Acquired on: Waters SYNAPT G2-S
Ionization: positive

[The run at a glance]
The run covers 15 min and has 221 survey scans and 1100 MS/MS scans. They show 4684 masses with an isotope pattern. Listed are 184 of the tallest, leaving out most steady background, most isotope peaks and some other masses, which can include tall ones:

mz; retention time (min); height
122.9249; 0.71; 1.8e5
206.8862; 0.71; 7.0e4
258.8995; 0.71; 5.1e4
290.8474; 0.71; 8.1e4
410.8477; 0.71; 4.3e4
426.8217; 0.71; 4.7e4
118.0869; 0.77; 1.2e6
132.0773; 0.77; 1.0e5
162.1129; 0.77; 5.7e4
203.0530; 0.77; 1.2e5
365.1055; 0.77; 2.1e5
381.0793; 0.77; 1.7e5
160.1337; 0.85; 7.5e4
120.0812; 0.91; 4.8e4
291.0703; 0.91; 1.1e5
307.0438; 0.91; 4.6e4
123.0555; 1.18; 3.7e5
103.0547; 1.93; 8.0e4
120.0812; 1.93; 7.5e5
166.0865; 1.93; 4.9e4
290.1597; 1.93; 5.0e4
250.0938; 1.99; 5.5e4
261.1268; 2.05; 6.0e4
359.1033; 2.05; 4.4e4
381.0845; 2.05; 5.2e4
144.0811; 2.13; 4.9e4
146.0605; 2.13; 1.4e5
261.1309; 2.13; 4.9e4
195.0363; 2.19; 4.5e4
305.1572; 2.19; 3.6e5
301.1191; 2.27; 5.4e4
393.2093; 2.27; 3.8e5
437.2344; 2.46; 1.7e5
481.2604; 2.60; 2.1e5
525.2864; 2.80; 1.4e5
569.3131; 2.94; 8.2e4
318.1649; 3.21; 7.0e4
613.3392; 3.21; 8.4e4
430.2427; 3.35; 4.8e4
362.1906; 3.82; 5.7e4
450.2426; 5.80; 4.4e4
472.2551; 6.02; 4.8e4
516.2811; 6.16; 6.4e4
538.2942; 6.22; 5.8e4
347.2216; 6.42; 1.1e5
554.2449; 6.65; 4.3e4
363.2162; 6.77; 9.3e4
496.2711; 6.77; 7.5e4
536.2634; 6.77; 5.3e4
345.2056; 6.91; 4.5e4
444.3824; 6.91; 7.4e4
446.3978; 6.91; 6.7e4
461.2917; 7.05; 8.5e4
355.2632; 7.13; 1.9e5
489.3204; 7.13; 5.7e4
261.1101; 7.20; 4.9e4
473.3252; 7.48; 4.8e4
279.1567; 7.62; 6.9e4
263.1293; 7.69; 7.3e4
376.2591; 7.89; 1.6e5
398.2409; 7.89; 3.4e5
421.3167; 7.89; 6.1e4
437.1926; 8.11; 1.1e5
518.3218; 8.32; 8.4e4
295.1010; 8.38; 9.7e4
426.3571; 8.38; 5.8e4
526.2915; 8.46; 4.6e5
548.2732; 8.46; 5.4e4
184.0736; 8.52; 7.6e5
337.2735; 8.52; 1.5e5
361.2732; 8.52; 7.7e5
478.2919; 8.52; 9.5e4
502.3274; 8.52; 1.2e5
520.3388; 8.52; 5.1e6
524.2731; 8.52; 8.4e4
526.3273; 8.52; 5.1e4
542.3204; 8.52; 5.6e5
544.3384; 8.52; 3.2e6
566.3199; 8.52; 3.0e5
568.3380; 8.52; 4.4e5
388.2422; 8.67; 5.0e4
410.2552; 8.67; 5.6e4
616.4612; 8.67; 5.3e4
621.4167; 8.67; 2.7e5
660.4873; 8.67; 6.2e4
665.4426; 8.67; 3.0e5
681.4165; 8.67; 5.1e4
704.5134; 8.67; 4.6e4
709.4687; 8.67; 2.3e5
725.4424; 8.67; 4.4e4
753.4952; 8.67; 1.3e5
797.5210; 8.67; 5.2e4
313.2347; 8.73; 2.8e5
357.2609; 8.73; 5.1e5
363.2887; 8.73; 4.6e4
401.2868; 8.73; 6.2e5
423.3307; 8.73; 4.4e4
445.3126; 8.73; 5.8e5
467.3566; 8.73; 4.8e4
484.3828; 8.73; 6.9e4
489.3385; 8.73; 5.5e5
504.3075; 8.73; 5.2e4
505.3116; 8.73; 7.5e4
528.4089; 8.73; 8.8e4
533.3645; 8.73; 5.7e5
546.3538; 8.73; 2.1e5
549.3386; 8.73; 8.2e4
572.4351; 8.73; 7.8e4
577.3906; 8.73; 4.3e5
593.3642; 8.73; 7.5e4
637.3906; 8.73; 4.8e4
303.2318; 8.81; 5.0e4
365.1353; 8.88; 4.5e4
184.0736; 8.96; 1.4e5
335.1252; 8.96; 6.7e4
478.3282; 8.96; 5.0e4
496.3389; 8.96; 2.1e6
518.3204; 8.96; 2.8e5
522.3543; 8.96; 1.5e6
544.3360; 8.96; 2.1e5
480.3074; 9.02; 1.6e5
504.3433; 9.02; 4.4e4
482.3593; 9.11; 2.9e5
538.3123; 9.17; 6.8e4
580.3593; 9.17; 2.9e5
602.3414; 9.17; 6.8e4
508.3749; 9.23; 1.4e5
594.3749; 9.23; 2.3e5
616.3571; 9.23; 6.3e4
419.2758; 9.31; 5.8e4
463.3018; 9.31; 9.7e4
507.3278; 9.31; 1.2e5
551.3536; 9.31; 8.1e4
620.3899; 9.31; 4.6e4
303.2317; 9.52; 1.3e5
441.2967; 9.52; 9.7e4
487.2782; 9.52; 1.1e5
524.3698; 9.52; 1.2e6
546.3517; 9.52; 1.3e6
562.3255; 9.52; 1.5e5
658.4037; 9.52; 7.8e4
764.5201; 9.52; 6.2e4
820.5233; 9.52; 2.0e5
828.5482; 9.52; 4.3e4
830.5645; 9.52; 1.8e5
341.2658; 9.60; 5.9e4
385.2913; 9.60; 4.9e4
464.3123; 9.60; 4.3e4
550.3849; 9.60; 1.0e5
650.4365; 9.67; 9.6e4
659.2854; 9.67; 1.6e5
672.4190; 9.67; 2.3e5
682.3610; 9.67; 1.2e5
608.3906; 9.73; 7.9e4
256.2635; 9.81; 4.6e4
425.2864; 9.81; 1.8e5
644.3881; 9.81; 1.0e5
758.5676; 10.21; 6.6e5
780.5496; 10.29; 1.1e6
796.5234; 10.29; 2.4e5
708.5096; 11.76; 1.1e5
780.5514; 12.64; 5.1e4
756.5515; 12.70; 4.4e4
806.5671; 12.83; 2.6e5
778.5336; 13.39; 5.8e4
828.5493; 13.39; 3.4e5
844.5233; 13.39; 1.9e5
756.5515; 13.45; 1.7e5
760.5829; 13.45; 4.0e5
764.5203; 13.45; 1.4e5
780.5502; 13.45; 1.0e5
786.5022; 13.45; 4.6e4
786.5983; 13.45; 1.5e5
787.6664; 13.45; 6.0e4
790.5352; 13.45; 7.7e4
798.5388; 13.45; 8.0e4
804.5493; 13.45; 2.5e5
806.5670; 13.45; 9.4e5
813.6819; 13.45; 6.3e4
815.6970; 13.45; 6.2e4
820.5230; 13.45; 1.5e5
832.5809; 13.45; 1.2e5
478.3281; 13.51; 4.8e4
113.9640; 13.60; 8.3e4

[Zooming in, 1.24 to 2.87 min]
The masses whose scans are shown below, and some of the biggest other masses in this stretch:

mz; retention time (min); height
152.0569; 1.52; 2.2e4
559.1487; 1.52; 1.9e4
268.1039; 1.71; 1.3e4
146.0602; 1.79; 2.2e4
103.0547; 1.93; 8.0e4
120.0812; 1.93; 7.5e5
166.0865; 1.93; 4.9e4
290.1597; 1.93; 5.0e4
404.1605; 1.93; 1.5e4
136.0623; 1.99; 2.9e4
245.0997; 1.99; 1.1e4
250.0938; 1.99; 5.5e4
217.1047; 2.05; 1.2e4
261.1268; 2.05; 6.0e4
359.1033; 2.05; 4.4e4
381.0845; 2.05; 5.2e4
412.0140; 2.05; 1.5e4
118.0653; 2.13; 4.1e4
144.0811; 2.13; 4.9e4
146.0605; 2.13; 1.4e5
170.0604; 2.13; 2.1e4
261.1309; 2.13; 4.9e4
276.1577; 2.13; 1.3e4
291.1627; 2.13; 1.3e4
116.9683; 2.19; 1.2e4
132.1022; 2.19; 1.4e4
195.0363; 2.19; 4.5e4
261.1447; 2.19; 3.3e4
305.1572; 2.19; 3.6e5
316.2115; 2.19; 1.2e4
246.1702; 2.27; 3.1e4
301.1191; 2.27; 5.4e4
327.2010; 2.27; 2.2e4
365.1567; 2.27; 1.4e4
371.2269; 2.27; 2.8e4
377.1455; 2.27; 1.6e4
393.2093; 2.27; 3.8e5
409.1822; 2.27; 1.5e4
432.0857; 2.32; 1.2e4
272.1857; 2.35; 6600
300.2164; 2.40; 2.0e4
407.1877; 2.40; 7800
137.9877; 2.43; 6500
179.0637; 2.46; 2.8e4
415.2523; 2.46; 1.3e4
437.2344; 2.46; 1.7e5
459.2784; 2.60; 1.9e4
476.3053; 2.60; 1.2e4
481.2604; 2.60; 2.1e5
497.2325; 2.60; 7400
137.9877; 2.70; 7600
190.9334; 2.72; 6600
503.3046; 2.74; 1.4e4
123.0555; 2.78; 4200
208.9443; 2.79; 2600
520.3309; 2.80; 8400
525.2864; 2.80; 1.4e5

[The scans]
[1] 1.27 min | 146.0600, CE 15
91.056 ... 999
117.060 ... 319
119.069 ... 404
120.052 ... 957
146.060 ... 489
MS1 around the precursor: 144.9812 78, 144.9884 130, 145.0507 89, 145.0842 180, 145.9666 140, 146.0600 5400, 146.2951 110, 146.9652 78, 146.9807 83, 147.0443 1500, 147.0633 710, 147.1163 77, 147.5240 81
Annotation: Ion formula probably C9H8NO+. This scan alone may not settle the call. Much of the strong signal is not assigned to this ion.

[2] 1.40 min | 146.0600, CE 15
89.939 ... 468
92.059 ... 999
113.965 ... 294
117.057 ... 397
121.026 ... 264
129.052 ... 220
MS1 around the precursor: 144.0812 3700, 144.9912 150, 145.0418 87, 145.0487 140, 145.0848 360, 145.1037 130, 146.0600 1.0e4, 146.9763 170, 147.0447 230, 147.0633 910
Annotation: Ion formula probably C9H8NO+. This scan alone may not settle the call. Much of the strong signal is not assigned to this ion.

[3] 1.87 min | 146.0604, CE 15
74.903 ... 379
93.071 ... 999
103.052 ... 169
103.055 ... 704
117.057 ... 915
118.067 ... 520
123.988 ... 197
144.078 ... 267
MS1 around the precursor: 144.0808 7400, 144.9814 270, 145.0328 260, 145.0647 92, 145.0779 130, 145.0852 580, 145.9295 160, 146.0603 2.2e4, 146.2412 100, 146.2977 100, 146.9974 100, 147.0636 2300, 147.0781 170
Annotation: Ion formula probably C9H8NO+. This scan alone may not settle the call.

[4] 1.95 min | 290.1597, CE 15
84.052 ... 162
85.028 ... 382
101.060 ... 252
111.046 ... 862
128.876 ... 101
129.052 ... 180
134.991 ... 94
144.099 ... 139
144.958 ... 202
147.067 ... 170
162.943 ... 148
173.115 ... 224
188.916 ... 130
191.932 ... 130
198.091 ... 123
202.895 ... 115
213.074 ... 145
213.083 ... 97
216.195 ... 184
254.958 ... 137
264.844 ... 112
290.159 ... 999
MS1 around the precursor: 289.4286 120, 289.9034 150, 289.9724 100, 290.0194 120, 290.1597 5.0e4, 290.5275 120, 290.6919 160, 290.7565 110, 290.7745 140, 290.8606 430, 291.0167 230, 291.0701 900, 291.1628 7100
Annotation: Ion formula probably C13H24NO6+. This scan alone may not settle the call. Much of the strong signal is not assigned to this ion.

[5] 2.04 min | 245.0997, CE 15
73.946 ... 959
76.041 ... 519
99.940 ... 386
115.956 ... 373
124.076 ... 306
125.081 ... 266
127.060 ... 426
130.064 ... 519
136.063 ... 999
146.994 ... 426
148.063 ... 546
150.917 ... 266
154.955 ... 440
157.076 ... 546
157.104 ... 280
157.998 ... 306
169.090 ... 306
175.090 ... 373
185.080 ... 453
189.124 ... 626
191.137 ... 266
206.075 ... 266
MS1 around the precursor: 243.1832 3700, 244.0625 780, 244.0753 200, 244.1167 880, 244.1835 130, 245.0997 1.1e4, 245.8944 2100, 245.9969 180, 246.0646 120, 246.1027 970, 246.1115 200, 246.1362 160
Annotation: Neutral losses: C2H4O2 to 185.080.

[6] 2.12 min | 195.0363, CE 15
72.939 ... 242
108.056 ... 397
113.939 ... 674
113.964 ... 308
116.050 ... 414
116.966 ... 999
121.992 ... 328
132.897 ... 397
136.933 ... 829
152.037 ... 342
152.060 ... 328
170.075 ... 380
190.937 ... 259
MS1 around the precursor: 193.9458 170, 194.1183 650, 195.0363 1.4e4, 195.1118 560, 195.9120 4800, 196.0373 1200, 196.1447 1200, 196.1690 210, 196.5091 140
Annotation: Likely inorganic or metal-containing ion. This scan alone may not settle the call. Confidence 0.78.

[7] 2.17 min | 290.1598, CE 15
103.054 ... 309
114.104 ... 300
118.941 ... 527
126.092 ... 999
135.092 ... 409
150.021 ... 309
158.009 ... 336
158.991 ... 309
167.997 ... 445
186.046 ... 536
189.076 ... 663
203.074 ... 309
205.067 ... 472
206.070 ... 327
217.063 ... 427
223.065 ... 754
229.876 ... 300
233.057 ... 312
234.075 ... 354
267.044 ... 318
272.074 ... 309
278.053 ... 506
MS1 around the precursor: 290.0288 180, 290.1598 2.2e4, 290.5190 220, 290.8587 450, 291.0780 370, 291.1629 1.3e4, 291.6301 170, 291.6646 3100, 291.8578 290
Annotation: Unknown.

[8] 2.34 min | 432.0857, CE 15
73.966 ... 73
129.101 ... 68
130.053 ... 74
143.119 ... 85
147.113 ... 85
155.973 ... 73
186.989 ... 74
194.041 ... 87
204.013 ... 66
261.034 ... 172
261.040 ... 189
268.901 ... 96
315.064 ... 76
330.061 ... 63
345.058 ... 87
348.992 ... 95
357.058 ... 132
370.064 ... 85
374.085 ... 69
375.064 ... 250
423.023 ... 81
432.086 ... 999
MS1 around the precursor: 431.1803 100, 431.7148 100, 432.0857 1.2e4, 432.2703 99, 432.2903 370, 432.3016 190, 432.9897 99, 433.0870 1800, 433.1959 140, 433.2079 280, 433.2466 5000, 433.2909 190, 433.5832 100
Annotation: Unknown.

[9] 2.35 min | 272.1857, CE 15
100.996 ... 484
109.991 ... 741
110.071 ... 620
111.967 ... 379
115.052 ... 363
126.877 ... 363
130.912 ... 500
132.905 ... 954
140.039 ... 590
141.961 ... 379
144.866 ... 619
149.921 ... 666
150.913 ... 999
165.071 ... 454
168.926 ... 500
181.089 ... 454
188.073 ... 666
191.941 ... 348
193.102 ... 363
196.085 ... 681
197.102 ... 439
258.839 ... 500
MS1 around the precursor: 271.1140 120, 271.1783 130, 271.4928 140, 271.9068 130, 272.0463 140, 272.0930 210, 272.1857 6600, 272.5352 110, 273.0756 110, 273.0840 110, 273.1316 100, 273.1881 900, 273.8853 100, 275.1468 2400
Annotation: Ion formula probably C14H26NO4+. This scan alone may not settle the call. Much of the strong signal is not assigned to this ion.

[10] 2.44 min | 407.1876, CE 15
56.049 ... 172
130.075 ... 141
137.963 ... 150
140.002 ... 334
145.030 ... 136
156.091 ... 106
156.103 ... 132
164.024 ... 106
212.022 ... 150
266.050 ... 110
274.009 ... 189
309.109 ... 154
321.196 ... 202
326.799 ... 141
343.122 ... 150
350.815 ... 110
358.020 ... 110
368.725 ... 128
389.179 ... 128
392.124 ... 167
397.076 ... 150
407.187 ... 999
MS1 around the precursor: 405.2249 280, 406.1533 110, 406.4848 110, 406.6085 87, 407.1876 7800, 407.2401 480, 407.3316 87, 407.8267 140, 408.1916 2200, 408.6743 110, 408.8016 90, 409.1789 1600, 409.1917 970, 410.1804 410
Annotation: Neutral losses: H2O to 389.179.

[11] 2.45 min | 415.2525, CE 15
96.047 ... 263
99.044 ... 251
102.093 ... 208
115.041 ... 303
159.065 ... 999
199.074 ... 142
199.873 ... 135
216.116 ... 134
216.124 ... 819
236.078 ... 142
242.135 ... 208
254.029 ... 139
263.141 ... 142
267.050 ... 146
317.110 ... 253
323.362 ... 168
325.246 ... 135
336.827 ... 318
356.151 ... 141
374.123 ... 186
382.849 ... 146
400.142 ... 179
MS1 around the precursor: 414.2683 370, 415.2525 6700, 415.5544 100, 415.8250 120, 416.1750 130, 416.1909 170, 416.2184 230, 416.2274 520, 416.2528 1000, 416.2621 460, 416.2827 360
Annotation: [M+H]+ of C18H38O10; a weak lead is Nonaethylene glycol, OCCOCCOCCOCCOCCOCCOCCOCCOCCO or something close to it. Much of the strong signal is not assigned to this ion.

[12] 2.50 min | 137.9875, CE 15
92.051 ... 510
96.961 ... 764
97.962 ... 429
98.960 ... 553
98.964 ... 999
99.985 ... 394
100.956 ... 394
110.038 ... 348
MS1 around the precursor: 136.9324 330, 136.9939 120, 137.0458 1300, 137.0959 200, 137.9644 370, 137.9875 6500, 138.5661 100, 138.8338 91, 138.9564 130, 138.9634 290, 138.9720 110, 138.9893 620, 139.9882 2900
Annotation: Likely inorganic or metal-containing ion. This scan alone may not settle the call. Confidence 0.78.

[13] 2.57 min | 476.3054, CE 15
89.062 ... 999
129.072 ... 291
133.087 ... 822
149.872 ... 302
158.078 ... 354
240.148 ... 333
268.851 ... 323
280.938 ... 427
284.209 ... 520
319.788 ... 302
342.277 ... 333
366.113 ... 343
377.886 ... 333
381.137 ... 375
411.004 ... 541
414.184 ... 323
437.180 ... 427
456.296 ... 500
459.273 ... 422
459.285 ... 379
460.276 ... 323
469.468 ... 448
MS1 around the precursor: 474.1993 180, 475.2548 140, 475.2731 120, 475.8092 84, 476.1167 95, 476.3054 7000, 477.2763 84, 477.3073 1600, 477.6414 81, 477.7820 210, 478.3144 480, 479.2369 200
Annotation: Ion formula probably C20H46NO11+. Much of the strong signal is not assigned to this ion.

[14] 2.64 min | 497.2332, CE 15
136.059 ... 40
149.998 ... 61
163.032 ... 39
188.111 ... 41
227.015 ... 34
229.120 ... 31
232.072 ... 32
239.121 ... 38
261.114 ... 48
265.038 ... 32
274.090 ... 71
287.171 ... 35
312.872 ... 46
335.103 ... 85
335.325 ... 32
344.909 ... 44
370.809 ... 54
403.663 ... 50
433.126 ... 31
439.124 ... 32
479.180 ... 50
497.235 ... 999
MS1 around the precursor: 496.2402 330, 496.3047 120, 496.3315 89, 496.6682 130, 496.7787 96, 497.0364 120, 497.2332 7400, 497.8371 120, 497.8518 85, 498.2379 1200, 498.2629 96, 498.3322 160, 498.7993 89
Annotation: Formula candidates: C23H38N4O4PS+, score 0.36.

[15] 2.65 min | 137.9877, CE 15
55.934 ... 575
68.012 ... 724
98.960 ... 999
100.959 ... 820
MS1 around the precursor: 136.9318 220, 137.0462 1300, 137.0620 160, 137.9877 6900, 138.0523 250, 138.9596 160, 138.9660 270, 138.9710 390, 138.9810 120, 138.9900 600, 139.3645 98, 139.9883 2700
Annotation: Likely inorganic or metal-containing ion. This scan alone may not settle the call. Confidence 0.78.

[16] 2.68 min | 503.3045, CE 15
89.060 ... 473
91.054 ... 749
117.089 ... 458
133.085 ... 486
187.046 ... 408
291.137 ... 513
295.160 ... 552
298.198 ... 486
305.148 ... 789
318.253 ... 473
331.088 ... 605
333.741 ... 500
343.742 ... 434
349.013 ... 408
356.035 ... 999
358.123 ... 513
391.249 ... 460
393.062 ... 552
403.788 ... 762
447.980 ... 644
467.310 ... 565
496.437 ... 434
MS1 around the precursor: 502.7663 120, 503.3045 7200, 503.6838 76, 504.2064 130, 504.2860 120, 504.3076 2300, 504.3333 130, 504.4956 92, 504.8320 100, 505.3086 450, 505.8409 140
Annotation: Ion formula probably C22H47O12+. This scan alone may not settle the call. Much of the strong signal is not assigned to this ion.

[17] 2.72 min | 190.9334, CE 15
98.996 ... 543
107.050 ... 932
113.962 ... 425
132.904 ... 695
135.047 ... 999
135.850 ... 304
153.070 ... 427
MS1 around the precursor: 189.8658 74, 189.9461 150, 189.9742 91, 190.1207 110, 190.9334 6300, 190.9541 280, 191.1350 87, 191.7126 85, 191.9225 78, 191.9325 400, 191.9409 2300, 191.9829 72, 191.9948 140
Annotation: Likely inorganic or metal-containing ion. This scan alone may not settle the call. Confidence 0.78.

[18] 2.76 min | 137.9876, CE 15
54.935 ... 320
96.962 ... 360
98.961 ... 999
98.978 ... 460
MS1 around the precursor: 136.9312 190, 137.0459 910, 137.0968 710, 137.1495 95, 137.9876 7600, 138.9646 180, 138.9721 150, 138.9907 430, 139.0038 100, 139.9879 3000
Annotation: Likely inorganic or metal-containing ion. Confidence 0.80.

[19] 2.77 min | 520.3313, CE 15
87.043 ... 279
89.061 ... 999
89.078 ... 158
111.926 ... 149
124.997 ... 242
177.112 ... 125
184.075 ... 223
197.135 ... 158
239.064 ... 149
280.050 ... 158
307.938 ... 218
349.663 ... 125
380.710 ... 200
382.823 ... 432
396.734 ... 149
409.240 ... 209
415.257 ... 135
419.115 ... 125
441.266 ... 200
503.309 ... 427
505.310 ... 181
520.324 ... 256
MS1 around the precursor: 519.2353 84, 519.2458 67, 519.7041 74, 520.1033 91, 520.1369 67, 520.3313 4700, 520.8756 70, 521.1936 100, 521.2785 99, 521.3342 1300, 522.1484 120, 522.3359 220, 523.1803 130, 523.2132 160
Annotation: Comes out with scan 16, and together they fit one molecule, C22H46O12, as [M+H]+ there and [M+NH4]+ here. That would make the ion C22H50NO12+.

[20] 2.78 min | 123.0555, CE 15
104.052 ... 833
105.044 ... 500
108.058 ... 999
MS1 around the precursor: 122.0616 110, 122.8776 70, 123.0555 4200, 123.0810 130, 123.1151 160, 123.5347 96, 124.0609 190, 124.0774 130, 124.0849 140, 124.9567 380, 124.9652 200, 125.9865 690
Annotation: The ion is C6H7N2O+. This scan alone may not settle the call. Much of the strong signal is not assigned to this ion.

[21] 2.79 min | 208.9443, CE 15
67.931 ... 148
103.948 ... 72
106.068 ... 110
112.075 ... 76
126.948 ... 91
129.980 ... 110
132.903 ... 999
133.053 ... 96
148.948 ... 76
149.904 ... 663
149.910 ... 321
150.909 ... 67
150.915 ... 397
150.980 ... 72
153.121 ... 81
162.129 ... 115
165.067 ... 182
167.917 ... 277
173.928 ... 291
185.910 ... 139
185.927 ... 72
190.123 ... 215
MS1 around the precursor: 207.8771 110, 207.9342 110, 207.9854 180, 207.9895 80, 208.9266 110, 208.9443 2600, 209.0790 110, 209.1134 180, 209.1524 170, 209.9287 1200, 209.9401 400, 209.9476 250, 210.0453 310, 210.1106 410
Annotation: Likely inorganic or metal-containing ion. This scan alone may not settle the call. Confidence 0.78.

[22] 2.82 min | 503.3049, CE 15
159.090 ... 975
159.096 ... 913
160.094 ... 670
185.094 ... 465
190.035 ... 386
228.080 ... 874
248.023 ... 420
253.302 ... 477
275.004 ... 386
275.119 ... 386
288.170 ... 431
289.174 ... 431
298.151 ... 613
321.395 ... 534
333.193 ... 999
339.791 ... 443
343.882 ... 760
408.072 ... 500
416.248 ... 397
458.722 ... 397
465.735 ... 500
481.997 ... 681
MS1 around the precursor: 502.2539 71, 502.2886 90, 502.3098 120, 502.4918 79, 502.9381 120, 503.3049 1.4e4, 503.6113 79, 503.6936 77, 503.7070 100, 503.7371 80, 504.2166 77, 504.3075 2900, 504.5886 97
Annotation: Ion formula probably C22H47O12+. This scan alone may not settle the call. Much of the strong signal is not assigned to this ion.

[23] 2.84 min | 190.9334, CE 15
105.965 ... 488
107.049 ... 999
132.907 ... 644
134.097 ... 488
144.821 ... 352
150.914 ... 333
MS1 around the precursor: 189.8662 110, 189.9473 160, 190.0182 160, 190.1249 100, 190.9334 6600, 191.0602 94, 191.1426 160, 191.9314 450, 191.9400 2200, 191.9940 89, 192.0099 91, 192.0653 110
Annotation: Likely inorganic or metal-containing ion. This scan alone may not settle the call. Confidence 0.78.

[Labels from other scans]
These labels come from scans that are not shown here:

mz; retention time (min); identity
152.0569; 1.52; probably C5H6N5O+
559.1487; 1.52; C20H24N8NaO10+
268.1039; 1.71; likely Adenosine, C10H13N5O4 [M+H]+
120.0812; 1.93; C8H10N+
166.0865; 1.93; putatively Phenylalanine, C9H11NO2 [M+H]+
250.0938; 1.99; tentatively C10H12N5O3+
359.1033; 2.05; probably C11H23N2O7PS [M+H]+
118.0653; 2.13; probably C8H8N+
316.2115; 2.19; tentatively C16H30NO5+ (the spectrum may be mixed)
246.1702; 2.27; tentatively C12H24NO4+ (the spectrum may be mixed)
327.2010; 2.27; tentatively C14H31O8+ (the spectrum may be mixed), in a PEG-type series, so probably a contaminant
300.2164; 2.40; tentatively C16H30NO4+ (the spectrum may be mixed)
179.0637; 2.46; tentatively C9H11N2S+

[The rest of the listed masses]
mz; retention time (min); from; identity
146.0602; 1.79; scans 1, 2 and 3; tentatively C9H8NO+ (the spectrum may be mixed)
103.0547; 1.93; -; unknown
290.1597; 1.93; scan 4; tentatively C13H24NO6+ (the spectrum may be mixed)
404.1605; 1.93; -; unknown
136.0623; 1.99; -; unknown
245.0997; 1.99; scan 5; unknown
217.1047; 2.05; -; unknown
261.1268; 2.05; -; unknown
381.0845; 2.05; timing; probably [M+Na]+ of the molecule that gives 359.1033 (C11H23N2O7PS)
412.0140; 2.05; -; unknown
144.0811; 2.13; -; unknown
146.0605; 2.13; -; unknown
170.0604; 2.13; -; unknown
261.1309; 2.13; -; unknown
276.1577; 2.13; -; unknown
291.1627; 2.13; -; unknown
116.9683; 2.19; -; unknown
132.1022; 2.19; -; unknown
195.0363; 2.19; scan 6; probably an inorganic or metal-containing ion
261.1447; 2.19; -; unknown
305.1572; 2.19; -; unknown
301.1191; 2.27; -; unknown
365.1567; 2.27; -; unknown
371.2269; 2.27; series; probably a PEG-type polymer or detergent, in a series with steps of C2H4O
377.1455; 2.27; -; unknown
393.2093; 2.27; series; probably a PEG-type polymer or detergent, in a series with steps of C2H4O
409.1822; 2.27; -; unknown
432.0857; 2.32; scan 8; unknown
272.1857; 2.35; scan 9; tentatively C14H26NO4+ (the spectrum may be mixed)
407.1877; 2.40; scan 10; unknown
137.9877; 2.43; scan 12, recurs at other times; probably an inorganic or metal-containing ion (perhaps background, or a peak's tail)
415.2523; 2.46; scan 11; tentatively Nonaethylene glycol or an isomer, C18H38O10 [M+H]+ (the spectrum may be mixed), usually a lab contaminant
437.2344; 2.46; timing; probably [M+Na]+ of the molecule that gives 415.2523 (tentatively Nonaethylene glycol or an isomer), usually a lab contaminant
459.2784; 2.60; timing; probably [M+H]+ of the molecule that gives 476.3053 (tentatively C20H42O11), in a PEG-type series, so probably a contaminant
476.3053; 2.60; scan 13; tentatively C20H46NO11+ (the spectrum may be mixed), which with 459.2784 and 481.2604 fits [M+NH4]+ of C20H42O11, in a PEG-type series, so probably a contaminant
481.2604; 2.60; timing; probably [M+Na]+ of the molecule that gives 476.3053 (tentatively C20H42O11), in a PEG-type series, so probably a contaminant
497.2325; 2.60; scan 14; unknown
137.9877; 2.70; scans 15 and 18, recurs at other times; probably an inorganic or metal-containing ion (perhaps background, or a peak's tail)
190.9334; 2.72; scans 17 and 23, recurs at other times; probably an inorganic or metal-containing ion (perhaps background, or a peak's tail)
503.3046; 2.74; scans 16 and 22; tentatively C22H47O12+ (the spectrum may be mixed), which with 525.2864 and 520.3309 fits [M+H]+ of C22H46O12, in a PEG-type series, so probably a contaminant
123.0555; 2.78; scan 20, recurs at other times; probably C6H7N2O+ (the spectrum may be mixed) (perhaps background, or a peak's tail)
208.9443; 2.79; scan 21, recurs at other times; probably an inorganic or metal-containing ion (perhaps background, or a peak's tail)
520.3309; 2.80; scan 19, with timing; probably [M+NH4]+ of the molecule that gives 503.3046 (tentatively C22H46O12), in a PEG-type series, so probably a contaminant
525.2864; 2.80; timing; probably [M+Na]+ of the molecule that gives 503.3046 (tentatively C22H46O12), in a PEG-type series, so probably a contaminant

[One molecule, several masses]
- At 2.05 min, 2 masses probably come from one molecule, C11H23N2O7PS: 359.1033 [M+H]+ and 381.0845 [M+Na]+.
- At 2.46 min, 2 masses probably come from one molecule, tentatively Nonaethylene glycol or an isomer (C18H38O10), usually a lab contaminant: 415.2523 [M+H]+ and 437.2344 [M+Na]+.
- At 2.60 min, 3 masses probably come from one molecule, C20H42O11, in a PEG-type series, so probably a contaminant: 476.3053 [M+NH4]+, 459.2784 [M+H]+ and 481.2604 [M+Na]+.
- At 2.74 min, 3 masses probably come from one molecule, C22H46O12, in a PEG-type series, so probably a contaminant: 503.3046 [M+H]+, 525.2864 [M+Na]+ and 520.3309 [M+NH4]+.